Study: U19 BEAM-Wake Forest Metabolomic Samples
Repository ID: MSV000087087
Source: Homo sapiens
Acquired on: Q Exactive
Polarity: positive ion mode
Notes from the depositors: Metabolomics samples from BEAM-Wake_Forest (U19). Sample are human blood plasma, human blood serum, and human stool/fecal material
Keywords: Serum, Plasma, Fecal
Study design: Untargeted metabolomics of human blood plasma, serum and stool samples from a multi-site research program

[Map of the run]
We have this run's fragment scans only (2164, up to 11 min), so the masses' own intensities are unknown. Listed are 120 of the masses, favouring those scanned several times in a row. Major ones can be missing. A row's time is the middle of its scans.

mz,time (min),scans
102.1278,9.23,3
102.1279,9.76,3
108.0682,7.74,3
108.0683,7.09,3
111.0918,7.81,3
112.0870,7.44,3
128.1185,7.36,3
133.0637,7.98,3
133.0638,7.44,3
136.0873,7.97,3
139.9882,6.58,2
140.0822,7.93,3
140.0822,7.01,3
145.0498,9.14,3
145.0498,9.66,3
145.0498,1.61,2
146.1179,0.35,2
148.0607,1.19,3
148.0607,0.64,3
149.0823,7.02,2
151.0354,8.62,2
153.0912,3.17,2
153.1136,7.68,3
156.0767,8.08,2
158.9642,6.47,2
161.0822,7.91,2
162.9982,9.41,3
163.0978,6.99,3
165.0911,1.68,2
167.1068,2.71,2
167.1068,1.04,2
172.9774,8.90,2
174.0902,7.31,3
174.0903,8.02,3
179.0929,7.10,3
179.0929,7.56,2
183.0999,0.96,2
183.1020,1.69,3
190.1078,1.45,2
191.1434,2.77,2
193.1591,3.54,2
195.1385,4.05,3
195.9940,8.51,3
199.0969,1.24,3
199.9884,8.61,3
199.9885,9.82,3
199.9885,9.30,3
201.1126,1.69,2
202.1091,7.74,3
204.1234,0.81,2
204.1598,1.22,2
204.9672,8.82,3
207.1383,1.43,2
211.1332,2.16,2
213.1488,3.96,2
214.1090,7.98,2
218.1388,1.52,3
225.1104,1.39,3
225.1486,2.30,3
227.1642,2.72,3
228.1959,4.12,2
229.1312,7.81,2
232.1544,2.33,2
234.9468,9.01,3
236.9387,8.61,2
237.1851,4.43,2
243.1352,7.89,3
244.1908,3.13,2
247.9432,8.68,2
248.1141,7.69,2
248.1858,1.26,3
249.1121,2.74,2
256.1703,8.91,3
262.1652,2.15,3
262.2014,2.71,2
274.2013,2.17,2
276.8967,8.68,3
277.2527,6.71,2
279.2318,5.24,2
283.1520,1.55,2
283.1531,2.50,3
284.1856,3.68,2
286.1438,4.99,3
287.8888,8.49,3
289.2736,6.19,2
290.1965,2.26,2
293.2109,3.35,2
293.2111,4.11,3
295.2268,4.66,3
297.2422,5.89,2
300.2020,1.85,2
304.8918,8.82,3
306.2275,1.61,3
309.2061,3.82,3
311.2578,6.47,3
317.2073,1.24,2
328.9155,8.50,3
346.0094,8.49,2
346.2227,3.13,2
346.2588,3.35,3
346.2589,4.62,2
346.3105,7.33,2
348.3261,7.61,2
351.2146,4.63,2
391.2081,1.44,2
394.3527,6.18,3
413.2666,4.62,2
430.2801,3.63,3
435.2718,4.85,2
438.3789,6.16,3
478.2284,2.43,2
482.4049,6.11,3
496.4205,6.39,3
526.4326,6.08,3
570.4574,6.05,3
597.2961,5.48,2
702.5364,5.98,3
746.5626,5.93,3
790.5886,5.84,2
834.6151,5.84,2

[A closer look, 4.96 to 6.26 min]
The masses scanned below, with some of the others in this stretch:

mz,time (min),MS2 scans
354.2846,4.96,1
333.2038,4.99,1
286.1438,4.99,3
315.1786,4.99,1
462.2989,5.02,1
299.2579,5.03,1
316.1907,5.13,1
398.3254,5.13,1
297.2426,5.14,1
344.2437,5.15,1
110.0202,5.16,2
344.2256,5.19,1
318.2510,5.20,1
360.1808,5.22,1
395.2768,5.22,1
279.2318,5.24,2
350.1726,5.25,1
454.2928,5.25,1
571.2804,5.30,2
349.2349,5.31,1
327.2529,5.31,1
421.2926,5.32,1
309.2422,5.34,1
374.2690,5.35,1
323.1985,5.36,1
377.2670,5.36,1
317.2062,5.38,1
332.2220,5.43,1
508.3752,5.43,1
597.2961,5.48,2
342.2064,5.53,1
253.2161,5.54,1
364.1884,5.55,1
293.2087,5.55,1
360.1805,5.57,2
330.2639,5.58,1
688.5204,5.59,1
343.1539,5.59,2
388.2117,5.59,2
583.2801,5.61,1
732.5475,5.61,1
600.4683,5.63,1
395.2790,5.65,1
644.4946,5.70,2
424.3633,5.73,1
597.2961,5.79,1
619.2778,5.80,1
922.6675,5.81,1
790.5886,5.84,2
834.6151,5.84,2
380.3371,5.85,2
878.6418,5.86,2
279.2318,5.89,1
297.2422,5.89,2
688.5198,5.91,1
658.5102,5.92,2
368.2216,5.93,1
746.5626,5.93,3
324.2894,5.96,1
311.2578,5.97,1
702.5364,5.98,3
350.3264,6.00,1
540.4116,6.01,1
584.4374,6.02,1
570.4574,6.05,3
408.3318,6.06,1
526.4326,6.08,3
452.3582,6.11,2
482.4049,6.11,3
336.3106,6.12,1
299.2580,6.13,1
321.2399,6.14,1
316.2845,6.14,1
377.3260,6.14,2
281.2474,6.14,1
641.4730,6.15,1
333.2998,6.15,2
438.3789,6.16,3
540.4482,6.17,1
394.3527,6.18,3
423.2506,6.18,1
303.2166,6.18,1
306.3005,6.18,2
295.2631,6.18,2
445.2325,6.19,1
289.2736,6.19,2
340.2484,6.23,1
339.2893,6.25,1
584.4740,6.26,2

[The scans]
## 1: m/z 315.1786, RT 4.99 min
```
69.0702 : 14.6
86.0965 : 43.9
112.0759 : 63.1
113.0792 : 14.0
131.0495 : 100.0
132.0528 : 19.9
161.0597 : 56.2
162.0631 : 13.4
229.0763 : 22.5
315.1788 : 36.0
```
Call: Ion formula probably C19H24NO3+. What was isolated is the M+1 isotope of that ion. (p = 0.52)

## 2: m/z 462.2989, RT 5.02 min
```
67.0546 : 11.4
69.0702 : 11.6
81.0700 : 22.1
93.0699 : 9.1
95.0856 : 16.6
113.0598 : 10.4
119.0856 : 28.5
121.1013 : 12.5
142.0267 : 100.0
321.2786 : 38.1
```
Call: Fragments with one fitting formula: 121.1013 C9H13+, 119.0856 C9H11+, 113.0598 C6H9O2+, 95.0856 C7H11+, 93.0699 C7H9+, 81.0700 C6H9+, 69.0702 C5H9+, 67.0546 C5H7+. Tentative formulas, best first: C23H45NO6P+ 0.22. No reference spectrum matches.

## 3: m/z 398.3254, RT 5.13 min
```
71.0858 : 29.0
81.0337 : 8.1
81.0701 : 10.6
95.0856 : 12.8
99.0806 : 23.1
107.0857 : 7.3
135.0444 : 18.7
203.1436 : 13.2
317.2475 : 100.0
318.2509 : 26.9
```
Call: C23H44NO4+; most likely C23H40O4 as [M+NH4]+. No structure assigned. (p = 0.84).
Peaks: m/z 71.0858 C5H11+; m/z 81.0337 C5H5O+; m/z 81.0701 C6H9+; m/z 95.0856 C7H11+; m/z 99.0806 C6H11O+; m/z 107.0857 C8H11+; m/z 135.0444 C8H7O2+; m/z 203.1436 C14H19O+; m/z 317.2475 C21H33O2+

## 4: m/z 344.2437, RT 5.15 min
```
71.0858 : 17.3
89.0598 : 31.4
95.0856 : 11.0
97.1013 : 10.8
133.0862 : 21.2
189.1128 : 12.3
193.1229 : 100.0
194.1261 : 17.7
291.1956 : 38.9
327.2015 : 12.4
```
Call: Ion formula probably C18H34NO5+. Another ion of the same compound would help confirm this. (p = 0.75).
Peaks: m/z 71.0858 C5H11+; m/z 95.0856 C7H11+; m/z 97.1013 C7H13+; m/z 189.1128 C9H17O4+ (C9H17NO lost); m/z 291.1956 C18H27O3+ (2 H2O + NH3 lost)

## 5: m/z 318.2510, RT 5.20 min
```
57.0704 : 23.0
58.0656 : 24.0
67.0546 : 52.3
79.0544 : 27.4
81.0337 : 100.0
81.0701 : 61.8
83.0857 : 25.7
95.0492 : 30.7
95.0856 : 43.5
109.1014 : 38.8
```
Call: Ion formula C21H33O2+; adduct and structure open. What was isolated is the M+1 isotope of that ion. (p = 0.96)

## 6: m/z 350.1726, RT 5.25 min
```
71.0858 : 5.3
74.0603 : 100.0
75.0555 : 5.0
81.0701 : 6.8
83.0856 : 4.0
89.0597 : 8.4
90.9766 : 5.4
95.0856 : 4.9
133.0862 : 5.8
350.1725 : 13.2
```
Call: C20H25NNaO3+; most likely C20H25NO3 as [M+Na]+. No structure assigned. Another ion of the same compound would help confirm this. (p = 0.79).
Peaks: m/z 71.0858 C5H11+; m/z 74.0603 C3H8NO+; m/z 81.0701 C6H9+; m/z 83.0856 C6H11+; m/z 95.0856 C7H11+; m/z 350.1725 C20H25NNaO3+ (precursor)

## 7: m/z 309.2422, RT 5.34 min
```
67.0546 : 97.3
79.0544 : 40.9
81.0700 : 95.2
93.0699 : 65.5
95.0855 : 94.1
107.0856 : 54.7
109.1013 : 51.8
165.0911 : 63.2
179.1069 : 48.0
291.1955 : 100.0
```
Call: Ion formula C19H33O3+; adduct and structure open. (p = 1.00).
Peaks: m/z 67.0546 C5H7+; m/z 79.0544 C6H7+; m/z 81.0700 C6H9+; m/z 93.0699 C7H9+; m/z 95.0855 C7H11+; m/z 107.0856 C8H11+; m/z 109.1013 C8H13+; m/z 165.0911 C10H13O2+ (C9H20O lost); m/z 179.1069 C11H15O2+ (C8H18O lost)

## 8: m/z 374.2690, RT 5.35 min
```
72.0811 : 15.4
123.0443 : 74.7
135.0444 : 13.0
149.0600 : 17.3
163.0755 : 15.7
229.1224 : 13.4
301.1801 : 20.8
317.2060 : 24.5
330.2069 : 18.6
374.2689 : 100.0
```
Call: C23H36NO3+; most likely C23H35NO3 as [M+H]+. No structure assigned. (p = 0.82).
Peaks: m/z 72.0811 C4H10N+; m/z 123.0443 C7H7O2+; m/z 135.0444 C8H7O2+; m/z 149.0600 C9H9O2+; m/z 163.0755 C10H11O2+; m/z 229.1224 C15H17O2+ (C8H19NO lost); m/z 301.1801 C19H25O3+ (C4H11N lost); m/z 330.2069 C20H28NO3+ (C3H8 lost); m/z 374.2689 C23H36NO3+ (precursor)

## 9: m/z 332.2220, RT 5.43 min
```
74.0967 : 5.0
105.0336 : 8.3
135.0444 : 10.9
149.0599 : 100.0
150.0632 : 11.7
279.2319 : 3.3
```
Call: Ion formula probably C20H30NO3+. (p = 0.73).
Peaks: m/z 74.0967 C4H12N+; m/z 105.0336 C7H5O+; m/z 135.0444 C8H7O2+ (C12H23NO lost); m/z 149.0599 C9H9O2+ (C11H21NO lost)

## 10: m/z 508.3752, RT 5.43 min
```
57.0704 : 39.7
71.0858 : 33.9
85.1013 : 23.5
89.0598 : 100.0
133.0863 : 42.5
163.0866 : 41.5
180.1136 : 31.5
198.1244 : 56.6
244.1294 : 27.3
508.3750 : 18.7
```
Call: Fragments with one fitting formula: 133.0863 C6H13O3+, 89.0598 C4H9O2+, 85.1013 C6H13+, 71.0858 C5H11+, 57.0704 C4H9+. Often a marker: 133.0863 (polyethylene glycol unit), 89.0598 (polyethylene glycol unit); isomers are possible. Formula: undetermined. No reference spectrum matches.

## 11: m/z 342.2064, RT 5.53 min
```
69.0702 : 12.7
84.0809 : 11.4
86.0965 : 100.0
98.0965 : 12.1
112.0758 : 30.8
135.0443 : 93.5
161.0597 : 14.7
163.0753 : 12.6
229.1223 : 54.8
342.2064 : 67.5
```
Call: [M+H]+ of Pipernonaline (C21H27NO3); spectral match. O=C(C=CCCCCC=Cc1ccc2c(c1)OCO2)N1CCCCC1. (Organoheterocyclic compounds > Benzodioxoles).
Peaks: m/z 69.0702 C5H9+; m/z 84.0809 C5H10N+ tetrahydropyridinium (piperidine type); m/z 86.0965 C5H12N+ from *N1CCCCC1; m/z 98.0965 C6H12N+; m/z 112.0758 C6H10NO+ from *C(=O)N1CCCCC1; m/z 135.0443 C8H7O2+; m/z 161.0597 C10H9O2+ from *CC=Cc1ccc2c(c1)OCO2; m/z 229.1223 C15H17O2+ from *C=CCCCCC=Cc1ccc2c(c1)OCO2; m/z 342.2064 C21H28NO3+ (precursor)

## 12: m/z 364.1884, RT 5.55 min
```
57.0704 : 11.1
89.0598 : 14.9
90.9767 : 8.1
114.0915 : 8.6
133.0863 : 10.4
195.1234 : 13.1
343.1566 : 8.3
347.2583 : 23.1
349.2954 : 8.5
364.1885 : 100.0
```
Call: Elutes with scan 11, and together they fit one molecule, C21H27NO3, as [M+H]+ there and [M+Na]+ here. The ion is then C21H27NNaO3+.
Peaks: m/z 57.0704 C4H9+; m/z 114.0915 C6H12NO+; m/z 364.1885 C21H27NNaO3+ (precursor)

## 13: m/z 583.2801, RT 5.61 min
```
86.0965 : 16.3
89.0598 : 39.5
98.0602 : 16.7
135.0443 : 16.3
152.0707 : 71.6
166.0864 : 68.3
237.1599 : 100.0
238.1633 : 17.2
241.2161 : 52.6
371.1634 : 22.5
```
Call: Fragments with one fitting formula: 152.0707 C8H10NO2+, 98.0602 C5H8NO+, 89.0598 C4H9O2+, 86.0965 C5H12N+. Often a marker: 89.0598 (polyethylene glycol unit), 86.0965 (leucine or isoleucine immonium); isomers are possible. Formula: undetermined. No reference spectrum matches.

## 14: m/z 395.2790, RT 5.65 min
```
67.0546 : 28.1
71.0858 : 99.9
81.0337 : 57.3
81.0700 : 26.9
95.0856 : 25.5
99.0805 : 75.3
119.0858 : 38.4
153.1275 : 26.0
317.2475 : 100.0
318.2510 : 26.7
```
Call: Tentative formulas, best first: C23H39O5+ 0.88. If C23H39O5+: assigned ions: 317.2475 C21H33O2+, 153.1275 C10H17O+, 119.0858 C9H11+, 99.0805 C6H11O+, 95.0856 C7H11+, 81.0700 C6H9+, 81.0337 C5H5O+, 71.0858 C5H11+, 67.0546 C5H7+. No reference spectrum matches. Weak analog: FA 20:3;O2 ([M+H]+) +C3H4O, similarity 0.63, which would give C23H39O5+.

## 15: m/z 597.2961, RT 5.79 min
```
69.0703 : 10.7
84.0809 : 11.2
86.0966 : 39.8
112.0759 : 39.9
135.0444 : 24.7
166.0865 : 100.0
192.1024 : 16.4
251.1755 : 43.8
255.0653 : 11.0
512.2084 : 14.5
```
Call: Tentatively O=C(C1C(C=CC=Cc2ccc3c(c2)OCO3)C(C=Cc2ccc3c(c2)OCO3)C1C(=O)N1CCCCC1)N1CCCCC1 or a related isomer (C36H40N2O6, [M+H]+). (p = 0.52). Likely class: Benzodioxoles.
Peaks: m/z 69.0703 C5H9+; m/z 84.0809 C5H10N+; m/z 86.0966 C5H12N+; m/z 112.0759 C6H10NO+; m/z 135.0444 C8H7O2+; m/z 166.0865 C9H12NO2+; m/z 192.1024 C11H14NO2+; m/z 251.1755 C14H23N2O2+; m/z 255.0653 C15H11O4+; m/z 512.2084 C31H30NO6+ (C5H11N lost)
Ranked candidates for C36H40N2O6 [M+H]+: O=C(C1C(C=CC=Cc2ccc3c(c2)OCO3)C(C=Cc2ccc3c(c2)OCO3)C1C(=O)N1CCCCC1)N1CCCCC1 0.35; O=C(C=CC1C(C=Cc2ccc3c(c2)OCO3)C(C=Cc2ccc3c(c2)OCO3)C1C(=O)N1CCCCC1)N1CCCCC1 0.03; none of these 0.62

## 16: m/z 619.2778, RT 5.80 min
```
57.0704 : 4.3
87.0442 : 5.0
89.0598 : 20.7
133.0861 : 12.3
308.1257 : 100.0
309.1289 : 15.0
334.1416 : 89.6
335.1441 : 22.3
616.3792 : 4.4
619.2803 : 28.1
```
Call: Appears at about the same time as scan 15, and together they fit one molecule, C36H40N2O6, as [M+H]+ there and [M+Na]+ here. Tentatively O=C(C1C(C=CC=Cc2ccc3c(c2)OCO3)C(C=Cc2ccc3c(c2)OCO3)C1C(=O)N1CCCCC1)N1CCCCC1 or a related isomer (C36H40N2O6, [M+Na]+). Another ion of the same compound would help confirm this. (p = 0.51).
Peaks: m/z 57.0704 C4H9+; m/z 87.0442 C4H7O2+; m/z 308.1257 C17H19NNaO3+; m/z 334.1416 C19H21NNaO3+; m/z 619.2803 C36H40N2NaO6+ (precursor)

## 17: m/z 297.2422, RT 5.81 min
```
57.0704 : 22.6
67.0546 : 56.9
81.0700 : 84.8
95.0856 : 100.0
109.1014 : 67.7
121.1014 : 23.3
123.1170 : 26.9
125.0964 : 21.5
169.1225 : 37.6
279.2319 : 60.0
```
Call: Ion formula C18H33O3+; adduct and structure open. (p = 1.00).
Peaks: m/z 57.0704 C4H9+; m/z 67.0546 C5H7+; m/z 81.0700 C6H9+; m/z 95.0856 C7H11+; m/z 109.1014 C8H13+ (C10H20O3 lost); m/z 121.1014 C9H13+ (C9H20O3 lost); m/z 123.1170 C9H15+ (C9H18O3 lost); m/z 125.0964 C8H13O+ (C10H20O2 lost); m/z 169.1225 C10H17O2+ (C8H16O lost); m/z 279.2319 C18H31O2+ (H2O lost)

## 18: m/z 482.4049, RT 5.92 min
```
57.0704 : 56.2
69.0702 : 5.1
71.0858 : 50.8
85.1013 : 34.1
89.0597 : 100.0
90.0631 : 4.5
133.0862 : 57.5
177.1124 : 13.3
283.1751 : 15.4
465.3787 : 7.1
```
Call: C25H56NO7+; most likely C25H52O7 as [M+NH4]+. No structure assigned. (p = 1.00). Likely class: Organooxygen compounds.
Peaks: m/z 57.0704 C4H9+; m/z 69.0702 C5H9+; m/z 71.0858 C5H11+; m/z 85.1013 C6H13+; m/z 283.1751 C12H27O7+ (C13H29N lost); m/z 465.3787 C25H53O7+ (NH3 lost)

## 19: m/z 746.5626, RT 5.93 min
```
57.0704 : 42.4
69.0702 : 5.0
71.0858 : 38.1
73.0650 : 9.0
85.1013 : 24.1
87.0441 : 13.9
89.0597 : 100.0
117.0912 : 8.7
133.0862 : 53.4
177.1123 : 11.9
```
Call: C37H80NO13+; most likely C37H76O13 as [M+NH4]+. No structure assigned. (p = 0.98). Likely class: Organooxygen compounds.
Peaks: m/z 57.0704 C4H9+; m/z 69.0702 C5H9+; m/z 71.0858 C5H11+; m/z 73.0650 C4H9O+; m/z 85.1013 C6H13+; m/z 87.0441 C4H7O2+; m/z 89.0597 C4H9O2+; m/z 117.0912 C6H13O2+; m/z 133.0862 C6H13O3+; m/z 177.1123 C8H17O4+

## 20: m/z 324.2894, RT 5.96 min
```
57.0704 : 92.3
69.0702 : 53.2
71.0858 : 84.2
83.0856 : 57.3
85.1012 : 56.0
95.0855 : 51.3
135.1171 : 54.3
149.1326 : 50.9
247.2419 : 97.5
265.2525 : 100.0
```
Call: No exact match. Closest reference: FA 18:1 amide ([M+H]+ 282.2791), shifted by +42.0106 (+C2H2O). That gives C20H37NO2 ([M+H]+). Treat the relationship as a lead only.
Peaks: m/z 57.0704 C4H9+; m/z 69.0702 C5H9+; m/z 71.0858 C5H11+; m/z 83.0856 C6H11+; m/z 85.1012 C6H13+; m/z 95.0855 C7H11+; m/z 135.1171 C10H15+ (C10H23NO2 lost); m/z 149.1326 C11H17+ (C9H21NO2 lost); m/z 247.2419 C18H31+ (C2H7NO2 lost); m/z 265.2525 C18H33O+ (C2H5NO lost)

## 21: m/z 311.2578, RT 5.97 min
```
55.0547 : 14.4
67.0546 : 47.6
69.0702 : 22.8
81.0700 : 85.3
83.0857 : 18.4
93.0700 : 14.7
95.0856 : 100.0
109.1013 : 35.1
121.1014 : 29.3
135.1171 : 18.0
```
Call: Ion formula C19H35O3+; adduct and structure open. (p = 1.00). Likely class: Fatty Acyls.
Peaks: m/z 55.0547 C4H7+; m/z 67.0546 C5H7+; m/z 69.0702 C5H9+; m/z 81.0700 C6H9+; m/z 83.0857 C6H11+; m/z 93.0700 C7H9+; m/z 95.0856 C7H11+; m/z 109.1013 C8H13+; m/z 121.1014 C9H13+ (C10H22O3 lost); m/z 135.1171 C10H15+ (C9H20O3 lost)

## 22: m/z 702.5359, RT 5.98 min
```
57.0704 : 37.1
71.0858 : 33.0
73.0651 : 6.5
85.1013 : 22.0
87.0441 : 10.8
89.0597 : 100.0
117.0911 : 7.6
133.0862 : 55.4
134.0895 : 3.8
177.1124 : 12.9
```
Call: C35H76NO12+; most likely C35H72O12 as [M+NH4]+. No structure assigned. (p = 0.96). Likely class: Organooxygen compounds.
Peaks: m/z 57.0704 C4H9+; m/z 71.0858 C5H11+; m/z 73.0651 C4H9O+; m/z 85.1013 C6H13+; m/z 87.0441 C4H7O2+; m/z 89.0597 C4H9O2+; m/z 117.0911 C6H13O2+; m/z 133.0862 C6H13O3+; m/z 177.1124 C8H17O4+

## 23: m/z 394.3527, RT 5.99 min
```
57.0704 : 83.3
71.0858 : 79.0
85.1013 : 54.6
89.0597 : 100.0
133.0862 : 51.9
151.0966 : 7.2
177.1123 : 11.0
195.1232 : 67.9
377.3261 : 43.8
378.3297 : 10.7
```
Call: C21H48NO5+; most likely C21H44O5 as [M+NH4]+. No structure assigned. (p = 0.99). Likely class: Organooxygen compounds.
Peaks: m/z 57.0704 C4H9+; m/z 71.0858 C5H11+; m/z 85.1013 C6H13+; m/z 151.0966 C6H15O4+; m/z 195.1232 C8H19O5+ (C13H29N lost); m/z 377.3261 C21H45O5+ (NH3 lost)

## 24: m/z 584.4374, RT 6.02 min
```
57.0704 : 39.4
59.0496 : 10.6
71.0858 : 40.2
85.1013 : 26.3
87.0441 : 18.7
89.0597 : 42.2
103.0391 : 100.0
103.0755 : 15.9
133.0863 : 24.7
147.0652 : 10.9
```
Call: C29H62NO10+; most likely C29H58O10 as [M+NH4]+. No structure assigned. (p = 1.00). Likely class: Carboxylic acids and derivatives.
Peaks: m/z 57.0704 C4H9+; m/z 59.0496 C3H7O+; m/z 71.0858 C5H11+; m/z 85.1013 C6H13+; m/z 87.0441 C4H7O2+; m/z 89.0597 C4H9O2+; m/z 103.0391 C4H7O3+; m/z 103.0755 C5H11O2+; m/z 133.0863 C6H13O3+; m/z 147.0652 C6H11O4+
Ranked candidates for C29H58O10 [M+NH4]+: CCCCCCCCCCCCCOCCOCCOCCOCCOCCOCCOCCOCC(=O)O 0.50; none of these 0.50

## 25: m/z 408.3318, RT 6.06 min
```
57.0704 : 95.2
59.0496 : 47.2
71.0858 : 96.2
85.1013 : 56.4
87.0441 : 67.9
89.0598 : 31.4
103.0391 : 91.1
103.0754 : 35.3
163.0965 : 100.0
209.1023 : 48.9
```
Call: C21H46NO6+; most likely C21H42O6 as [M+NH4]+. No structure assigned. (p = 0.99).
Peaks: m/z 57.0704 C4H9+; m/z 59.0496 C3H7O+; m/z 71.0858 C5H11+; m/z 85.1013 C6H13+; m/z 87.0441 C4H7O2+; m/z 103.0391 C4H7O3+; m/z 103.0754 C5H11O2+; m/z 163.0965 C7H15O4+; m/z 209.1023 C8H17O6+ (C13H29N lost)

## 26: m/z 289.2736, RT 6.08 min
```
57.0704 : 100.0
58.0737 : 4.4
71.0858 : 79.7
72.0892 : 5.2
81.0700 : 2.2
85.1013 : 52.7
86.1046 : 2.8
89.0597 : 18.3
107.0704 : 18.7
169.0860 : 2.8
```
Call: C17H37O3+; most likely C17H36O3 as [M+H]+. No structure assigned. (p = 0.99).
Peaks: m/z 57.0704 C4H9+; m/z 71.0858 C5H11+; m/z 85.1013 C6H13+; m/z 107.0704 C4H11O3+ (C13H26 lost)
Ranked candidates for C17H36O3 [M+H]+: 2-(2-tridecoxyethoxy)ethanol, CCCCCCCCCCCCCOCCOCCO 0.27; none of these 0.73

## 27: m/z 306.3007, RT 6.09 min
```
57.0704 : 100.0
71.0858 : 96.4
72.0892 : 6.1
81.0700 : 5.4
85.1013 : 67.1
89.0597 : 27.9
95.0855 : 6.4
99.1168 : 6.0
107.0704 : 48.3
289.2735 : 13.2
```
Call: Elutes with scan 26, and together they fit one molecule, C17H36O3, as [M+H]+ there and [M+NH4]+ here. The ion is then C17H40NO3+.
Peaks: m/z 57.0704 C4H9+; m/z 71.0858 C5H11+; m/z 81.0700 C6H9+; m/z 85.1013 C6H13+; m/z 95.0855 C7H11+; m/z 99.1168 C7H15+; m/z 107.0704 C4H11O3+ (C13H29N lost); m/z 289.2735 C17H37O3+ (NH3 lost)
Ranked candidates for C17H36O3 [M+NH4]+: 2-(2-tridecoxyethoxy)ethanol, CCCCCCCCCCCCCOCCOCCO 0.16; none of these 0.84

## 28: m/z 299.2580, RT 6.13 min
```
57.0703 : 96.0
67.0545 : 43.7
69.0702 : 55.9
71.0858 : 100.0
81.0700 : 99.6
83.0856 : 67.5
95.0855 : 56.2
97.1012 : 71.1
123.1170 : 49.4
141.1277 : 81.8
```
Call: Ion formula C18H35O3+; adduct and structure open. (p = 1.00). Likely class: Fatty Acyls.
Peaks: m/z 57.0703 C4H9+; m/z 67.0545 C5H7+; m/z 69.0702 C5H9+; m/z 71.0858 C5H11+; m/z 81.0700 C6H9+; m/z 83.0856 C6H11+; m/z 95.0855 C7H11+; m/z 97.1012 C7H13+; m/z 123.1170 C9H15+ (C9H20O3 lost); m/z 141.1277 C9H17O+ (C9H18O2 lost)

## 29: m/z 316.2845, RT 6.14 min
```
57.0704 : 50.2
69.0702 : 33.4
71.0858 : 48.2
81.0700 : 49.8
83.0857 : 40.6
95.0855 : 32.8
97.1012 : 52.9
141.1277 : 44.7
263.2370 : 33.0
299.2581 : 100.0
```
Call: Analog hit: Neodihydroprotolichesterinic acid | CC1C(=O)OC(CCCCCCCCCC(C)(C)C)C1C(=O)O | [M+NH4]+ | delta -27.9949 | -CO. Ion C18H38NO3+, neutral C18H34O3. Treat the relationship as a lead only.
Peaks: m/z 57.0704 C4H9+; m/z 69.0702 C5H9+; m/z 71.0858 C5H11+; m/z 81.0700 C6H9+; m/z 83.0857 C6H11+; m/z 95.0855 C7H11+; m/z 97.1012 C7H13+; m/z 263.2370 C18H31O+ (2 H2O + NH3 lost); m/z 299.2581 C18H35O3+ (NH3 lost)

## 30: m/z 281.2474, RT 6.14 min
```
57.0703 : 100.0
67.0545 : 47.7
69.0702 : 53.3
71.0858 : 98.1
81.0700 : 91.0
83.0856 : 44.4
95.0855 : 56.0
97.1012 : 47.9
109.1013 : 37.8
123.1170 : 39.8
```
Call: Appears at about the same time as scan 29, and together they fit one molecule, C18H34O3, as [M+NH4]+ there and [M+H-H2O]+ here. The ion is then C18H33O2+.
Peaks: m/z 57.0703 C4H9+; m/z 67.0545 C5H7+; m/z 69.0702 C5H9+; m/z 71.0858 C5H11+; m/z 81.0700 C6H9+; m/z 83.0856 C6H11+ (C12H22O2 lost); m/z 95.0855 C7H11+ (C11H22O2 lost); m/z 97.1012 C7H13+ (C11H20O2 lost); m/z 109.1013 C8H13+ (C10H20O2 lost); m/z 123.1170 C9H15+ (C9H18O2 lost)

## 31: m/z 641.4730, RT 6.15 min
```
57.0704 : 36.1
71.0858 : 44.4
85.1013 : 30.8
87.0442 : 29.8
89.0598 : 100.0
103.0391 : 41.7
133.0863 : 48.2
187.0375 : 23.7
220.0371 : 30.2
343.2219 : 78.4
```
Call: Fragments with one fitting formula: 133.0863 C6H13O3+, 103.0391 C4H7O3+, 89.0598 C4H9O2+, 87.0442 C4H7O2+, 85.1013 C6H13+, 71.0858 C5H11+, 57.0704 C4H9+. Often a marker: 133.0863 (polyethylene glycol unit), 89.0598 (polyethylene glycol unit); isomers are possible. Formula: undetermined. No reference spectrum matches.

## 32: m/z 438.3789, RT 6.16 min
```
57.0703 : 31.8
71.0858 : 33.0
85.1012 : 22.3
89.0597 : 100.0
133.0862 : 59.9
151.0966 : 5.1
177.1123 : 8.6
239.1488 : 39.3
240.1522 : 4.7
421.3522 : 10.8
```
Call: C23H52NO6+; most likely C23H48O6 as [M+NH4]+. No structure assigned. (p = 0.99). Likely class: Organooxygen compounds.
Peaks: m/z 57.0703 C4H9+; m/z 71.0858 C5H11+; m/z 85.1012 C6H13+; m/z 151.0966 C6H15O4+; m/z 239.1488 C10H23O6+ (C13H29N lost); m/z 421.3522 C23H49O6+ (NH3 lost)

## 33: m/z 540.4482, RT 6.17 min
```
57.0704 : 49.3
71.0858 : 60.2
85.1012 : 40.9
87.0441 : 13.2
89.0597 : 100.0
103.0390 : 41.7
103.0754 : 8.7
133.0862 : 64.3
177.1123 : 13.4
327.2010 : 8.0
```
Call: C28H62NO8+; most likely C28H58O8 as [M+NH4]+. No structure assigned. (p = 0.99).
Peaks: m/z 57.0704 C4H9+; m/z 71.0858 C5H11+; m/z 85.1012 C6H13+; m/z 87.0441 C4H7O2+; m/z 103.0390 C4H7O3+; m/z 103.0754 C5H11O2+; m/z 327.2010 C14H31O8+
Ranked candidates for C28H58O8 [M+NH4]+: CCCCCCCCCCCCCCOCCOCCOCCOCCOCCOCCOCCO 0.48; none of these 0.52

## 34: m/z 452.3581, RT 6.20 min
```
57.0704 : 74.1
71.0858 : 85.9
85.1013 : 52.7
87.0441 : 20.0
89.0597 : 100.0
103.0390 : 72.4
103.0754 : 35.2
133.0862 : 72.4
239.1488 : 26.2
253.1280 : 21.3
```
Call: C23H50NO7+; most likely C23H46O7 as [M+NH4]+. No structure assigned. (p = 0.97). Likely class: Carboxylic acids and derivatives.
Peaks: m/z 57.0704 C4H9+; m/z 71.0858 C5H11+; m/z 85.1013 C6H13+; m/z 87.0441 C4H7O2+; m/z 89.0597 C4H9O2+; m/z 103.0390 C4H7O3+; m/z 103.0754 C5H11O2+; m/z 133.0862 C6H13O3+; m/z 239.1488 C10H23O6+; m/z 253.1280 C10H21O7+ (C13H29N lost)

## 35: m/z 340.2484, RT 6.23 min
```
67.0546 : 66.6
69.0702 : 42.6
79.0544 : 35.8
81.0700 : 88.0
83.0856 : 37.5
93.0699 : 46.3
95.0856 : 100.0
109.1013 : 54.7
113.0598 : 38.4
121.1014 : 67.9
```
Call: Ion formula C19H34NO4+; adduct and structure open. (p = 0.99).
Peaks: m/z 67.0546 C5H7+; m/z 69.0702 C5H9+; m/z 79.0544 C6H7+; m/z 81.0700 C6H9+; m/z 83.0856 C6H11+; m/z 93.0699 C7H9+; m/z 95.0856 C7H11+; m/z 109.1013 C8H13+; m/z 113.0598 C6H9O2+; m/z 121.1014 C9H13+

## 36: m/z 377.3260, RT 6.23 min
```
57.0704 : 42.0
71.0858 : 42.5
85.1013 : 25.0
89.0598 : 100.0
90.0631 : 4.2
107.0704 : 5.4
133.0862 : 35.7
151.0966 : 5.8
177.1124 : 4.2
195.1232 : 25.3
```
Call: This mass peaks at the same time as that of scan 23, and together they fit one molecule, C21H44O5, as [M+NH4]+ there and [M+H]+ here. Tentatively 2-[2-[2-(2-tridecoxyethoxy)ethoxy]ethoxy]ethanol, CCCCCCCCCCCCCOCCOCCOCCOCCO or a related isomer (C21H44O5, [M+H]+). (p = 0.58).
Peaks: m/z 57.0704 C4H9+; m/z 71.0858 C5H11+; m/z 85.1013 C6H13+; m/z 107.0704 C4H11O3+; m/z 151.0966 C6H15O4+; m/z 195.1232 C8H19O5+ (C13H26 lost)

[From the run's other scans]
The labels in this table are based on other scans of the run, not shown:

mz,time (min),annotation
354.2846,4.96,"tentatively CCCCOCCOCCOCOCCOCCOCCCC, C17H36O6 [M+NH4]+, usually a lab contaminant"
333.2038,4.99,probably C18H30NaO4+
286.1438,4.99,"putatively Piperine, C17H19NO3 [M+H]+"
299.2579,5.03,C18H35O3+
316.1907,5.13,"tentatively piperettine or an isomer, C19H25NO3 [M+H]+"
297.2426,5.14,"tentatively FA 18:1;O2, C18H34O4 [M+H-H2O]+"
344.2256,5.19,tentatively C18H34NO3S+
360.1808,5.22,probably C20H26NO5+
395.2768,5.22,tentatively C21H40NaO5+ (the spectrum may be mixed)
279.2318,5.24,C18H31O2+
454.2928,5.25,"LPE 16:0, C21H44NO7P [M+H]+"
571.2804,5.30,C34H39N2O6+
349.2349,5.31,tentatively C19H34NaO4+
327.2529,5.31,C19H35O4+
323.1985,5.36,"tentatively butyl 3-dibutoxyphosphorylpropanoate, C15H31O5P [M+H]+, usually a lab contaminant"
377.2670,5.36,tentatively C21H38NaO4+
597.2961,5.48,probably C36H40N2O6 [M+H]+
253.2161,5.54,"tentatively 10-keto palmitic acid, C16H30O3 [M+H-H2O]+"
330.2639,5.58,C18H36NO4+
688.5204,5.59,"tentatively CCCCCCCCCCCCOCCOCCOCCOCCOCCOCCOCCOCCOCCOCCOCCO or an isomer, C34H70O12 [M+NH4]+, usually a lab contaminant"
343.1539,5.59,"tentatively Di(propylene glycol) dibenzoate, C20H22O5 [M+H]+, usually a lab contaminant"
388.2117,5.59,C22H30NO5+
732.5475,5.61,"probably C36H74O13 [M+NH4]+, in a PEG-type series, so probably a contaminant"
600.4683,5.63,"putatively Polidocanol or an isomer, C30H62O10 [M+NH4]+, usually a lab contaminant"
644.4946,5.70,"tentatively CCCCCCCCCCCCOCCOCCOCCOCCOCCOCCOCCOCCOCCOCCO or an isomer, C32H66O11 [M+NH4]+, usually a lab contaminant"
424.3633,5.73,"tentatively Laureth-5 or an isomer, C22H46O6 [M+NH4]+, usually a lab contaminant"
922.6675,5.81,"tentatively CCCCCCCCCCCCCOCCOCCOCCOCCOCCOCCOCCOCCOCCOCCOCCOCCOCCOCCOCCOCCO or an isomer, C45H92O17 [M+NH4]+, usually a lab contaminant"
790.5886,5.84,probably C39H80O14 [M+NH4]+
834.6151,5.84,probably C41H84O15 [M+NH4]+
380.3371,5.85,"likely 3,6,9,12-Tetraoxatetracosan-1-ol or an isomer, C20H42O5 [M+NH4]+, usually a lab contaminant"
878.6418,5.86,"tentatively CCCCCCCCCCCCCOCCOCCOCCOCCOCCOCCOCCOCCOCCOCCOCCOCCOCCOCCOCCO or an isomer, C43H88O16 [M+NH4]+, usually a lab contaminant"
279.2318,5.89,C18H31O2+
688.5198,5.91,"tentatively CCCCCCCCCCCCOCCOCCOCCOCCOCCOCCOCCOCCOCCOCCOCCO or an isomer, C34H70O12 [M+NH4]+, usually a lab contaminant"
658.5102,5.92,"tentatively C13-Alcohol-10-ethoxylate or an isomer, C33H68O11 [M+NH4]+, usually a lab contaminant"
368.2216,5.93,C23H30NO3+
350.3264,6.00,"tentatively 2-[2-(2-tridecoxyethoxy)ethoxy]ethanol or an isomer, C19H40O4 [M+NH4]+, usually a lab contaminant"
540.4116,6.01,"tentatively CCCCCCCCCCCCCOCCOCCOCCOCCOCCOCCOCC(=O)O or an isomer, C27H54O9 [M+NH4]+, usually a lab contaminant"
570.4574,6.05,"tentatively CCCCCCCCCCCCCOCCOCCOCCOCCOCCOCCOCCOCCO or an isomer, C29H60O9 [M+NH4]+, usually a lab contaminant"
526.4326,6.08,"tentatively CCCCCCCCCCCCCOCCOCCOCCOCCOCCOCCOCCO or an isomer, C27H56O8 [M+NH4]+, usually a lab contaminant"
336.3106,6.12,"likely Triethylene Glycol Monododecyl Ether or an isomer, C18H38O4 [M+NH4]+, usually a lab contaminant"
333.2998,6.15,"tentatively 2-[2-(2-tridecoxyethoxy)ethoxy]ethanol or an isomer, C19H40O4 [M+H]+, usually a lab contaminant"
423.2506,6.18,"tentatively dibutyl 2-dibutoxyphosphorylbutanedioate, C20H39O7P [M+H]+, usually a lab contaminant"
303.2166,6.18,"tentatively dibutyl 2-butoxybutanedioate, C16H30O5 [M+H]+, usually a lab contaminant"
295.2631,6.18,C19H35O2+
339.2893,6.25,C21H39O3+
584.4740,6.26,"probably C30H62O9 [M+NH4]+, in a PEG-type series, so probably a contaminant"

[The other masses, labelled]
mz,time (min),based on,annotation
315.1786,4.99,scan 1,perhaps an isotope peak of C19H24NO3+
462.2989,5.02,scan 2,unassigned
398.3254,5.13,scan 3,probably C23H40O4 [M+NH4]+
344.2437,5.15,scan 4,tentatively C18H34NO5+
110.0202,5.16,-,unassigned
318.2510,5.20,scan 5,perhaps an isotope peak of C21H33O2+
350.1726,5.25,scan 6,probably C20H25NO3 [M+Na]+
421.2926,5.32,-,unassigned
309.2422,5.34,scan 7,C19H33O3+
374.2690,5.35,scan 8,probably C23H35NO3 [M+H]+
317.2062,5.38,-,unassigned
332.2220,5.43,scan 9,tentatively C20H30NO3+
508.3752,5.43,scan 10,unassigned
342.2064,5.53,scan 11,"putatively Pipernonaline, C21H27NO3 [M+H]+"
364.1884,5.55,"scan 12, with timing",probably [M+Na]+ of the molecule that gives 342.2064 (putatively Pipernonaline)
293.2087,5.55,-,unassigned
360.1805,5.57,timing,"probably [M+NH4]+ of the molecule that gives 343.1539 (tentatively Di(propylene glycol) dibenzoate), usually a lab contaminant"
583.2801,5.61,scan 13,unassigned
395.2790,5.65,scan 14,unassigned
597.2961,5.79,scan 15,"tentatively O=C(C1C(C=CC=Cc2ccc3c(c2)OCO3)C(C=Cc2ccc3c(c2)OCO3)C1C(=O)N1CCCCC1)N1CCCCC1 or an isomer, C36H40N2O6 [M+H]+"
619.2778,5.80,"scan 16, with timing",probably [M+Na]+ of the molecule that gives 597.2961 (C36H40N2O6)
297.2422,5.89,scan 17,C18H33O3+
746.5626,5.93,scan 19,probably C37H76O13 [M+NH4]+
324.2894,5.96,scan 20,probably C20H37NO2 [M+H]+
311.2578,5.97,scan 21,C19H35O3+
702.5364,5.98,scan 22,probably C35H72O12 [M+NH4]+
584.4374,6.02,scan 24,"probably C29H58O10 [M+NH4]+, in a PEG-type series, so probably a contaminant"
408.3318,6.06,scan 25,"probably C21H42O6 [M+NH4]+, in a PEG-type series, so probably a contaminant"
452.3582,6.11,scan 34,"probably C23H46O7 [M+NH4]+, in a PEG-type series, so probably a contaminant"
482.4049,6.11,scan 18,"probably C25H52O7 [M+NH4]+, in a PEG-type series, so probably a contaminant"
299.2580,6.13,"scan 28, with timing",probably [M+H]+ of the molecule that gives 316.2845 (C18H34O3)
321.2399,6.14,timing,probably [M+Na]+ of the molecule that gives 316.2845 (C18H34O3)
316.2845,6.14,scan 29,probably C18H34O3 [M+NH4]+
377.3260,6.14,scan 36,"tentatively 2-[2-[2-(2-tridecoxyethoxy)ethoxy]ethoxy]ethanol or an isomer, C21H44O5 [M+H]+, usually a lab contaminant"
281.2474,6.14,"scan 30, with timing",probably [M+H-H2O]+ of the molecule that gives 316.2845 (C18H34O3)
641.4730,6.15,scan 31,unassigned
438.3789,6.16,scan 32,"probably C23H48O6 [M+NH4]+, in a PEG-type series, so probably a contaminant"
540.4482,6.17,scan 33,"probably C28H58O8 [M+NH4]+, in a PEG-type series, so probably a contaminant"
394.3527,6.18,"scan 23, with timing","probably [M+NH4]+ of the molecule that gives 377.3260 (C21H44O5), usually a lab contaminant"
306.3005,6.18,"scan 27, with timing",probably [M+NH4]+ of the molecule that gives 289.2736 (C17H36O3)
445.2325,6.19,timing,"probably [M+Na]+ of the molecule that gives 423.2506 (tentatively dibutyl 2-dibutoxyphosphorylbutanedioate), usually a lab contaminant"
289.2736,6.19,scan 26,probably C17H36O3 [M+H]+
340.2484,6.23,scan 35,C19H34NO4+

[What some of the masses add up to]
- At 5.53 min, 2 masses probably come from one molecule, putatively Pipernonaline (C21H27NO3): 342.2064 [M+H]+ and 364.1884 [M+Na]+.
- At 5.59 min, 2 masses probably come from one molecule, tentatively Di(propylene glycol) dibenzoate (C20H22O5), usually a lab contaminant: 343.1539 [M+H]+ and 360.1805 [M+NH4]+.
- At 5.79 min, 2 masses probably come from one molecule, tentatively O=C(C1C(C=CC=Cc2ccc3c(c2)OCO3)C(C=Cc2ccc3c(c2)OCO3)C1C(=O)N1CCCCC1)N1CCCCC1 or an isomer (C36H40N2O6): 597.2961 [M+H]+ and 619.2778 [M+Na]+.
- At 6.14 min, 4 masses probably come from one molecule, C18H34O3: 316.2845 [M+NH4]+, 299.2580 [M+H]+, 321.2399 [M+Na]+ and 281.2474 [M+H-H2O]+.
- At 6.14 min, 2 masses probably come from one molecule, tentatively 2-[2-[2-(2-tridecoxyethoxy)ethoxy]ethoxy]ethanol or an isomer (C21H44O5), usually a lab contaminant: 377.3260 [M+H]+ and 394.3527 [M+NH4]+.
- At 6.18 min, 2 masses probably come from one molecule, tentatively dibutyl 2-dibutoxyphosphorylbutanedioate (C20H39O7P), usually a lab contaminant: 423.2506 [M+H]+ and 445.2325 [M+Na]+.
- At 6.19 min, 2 masses probably come from one molecule, C17H36O3: 289.2736 [M+H]+ and 306.3005 [M+NH4]+.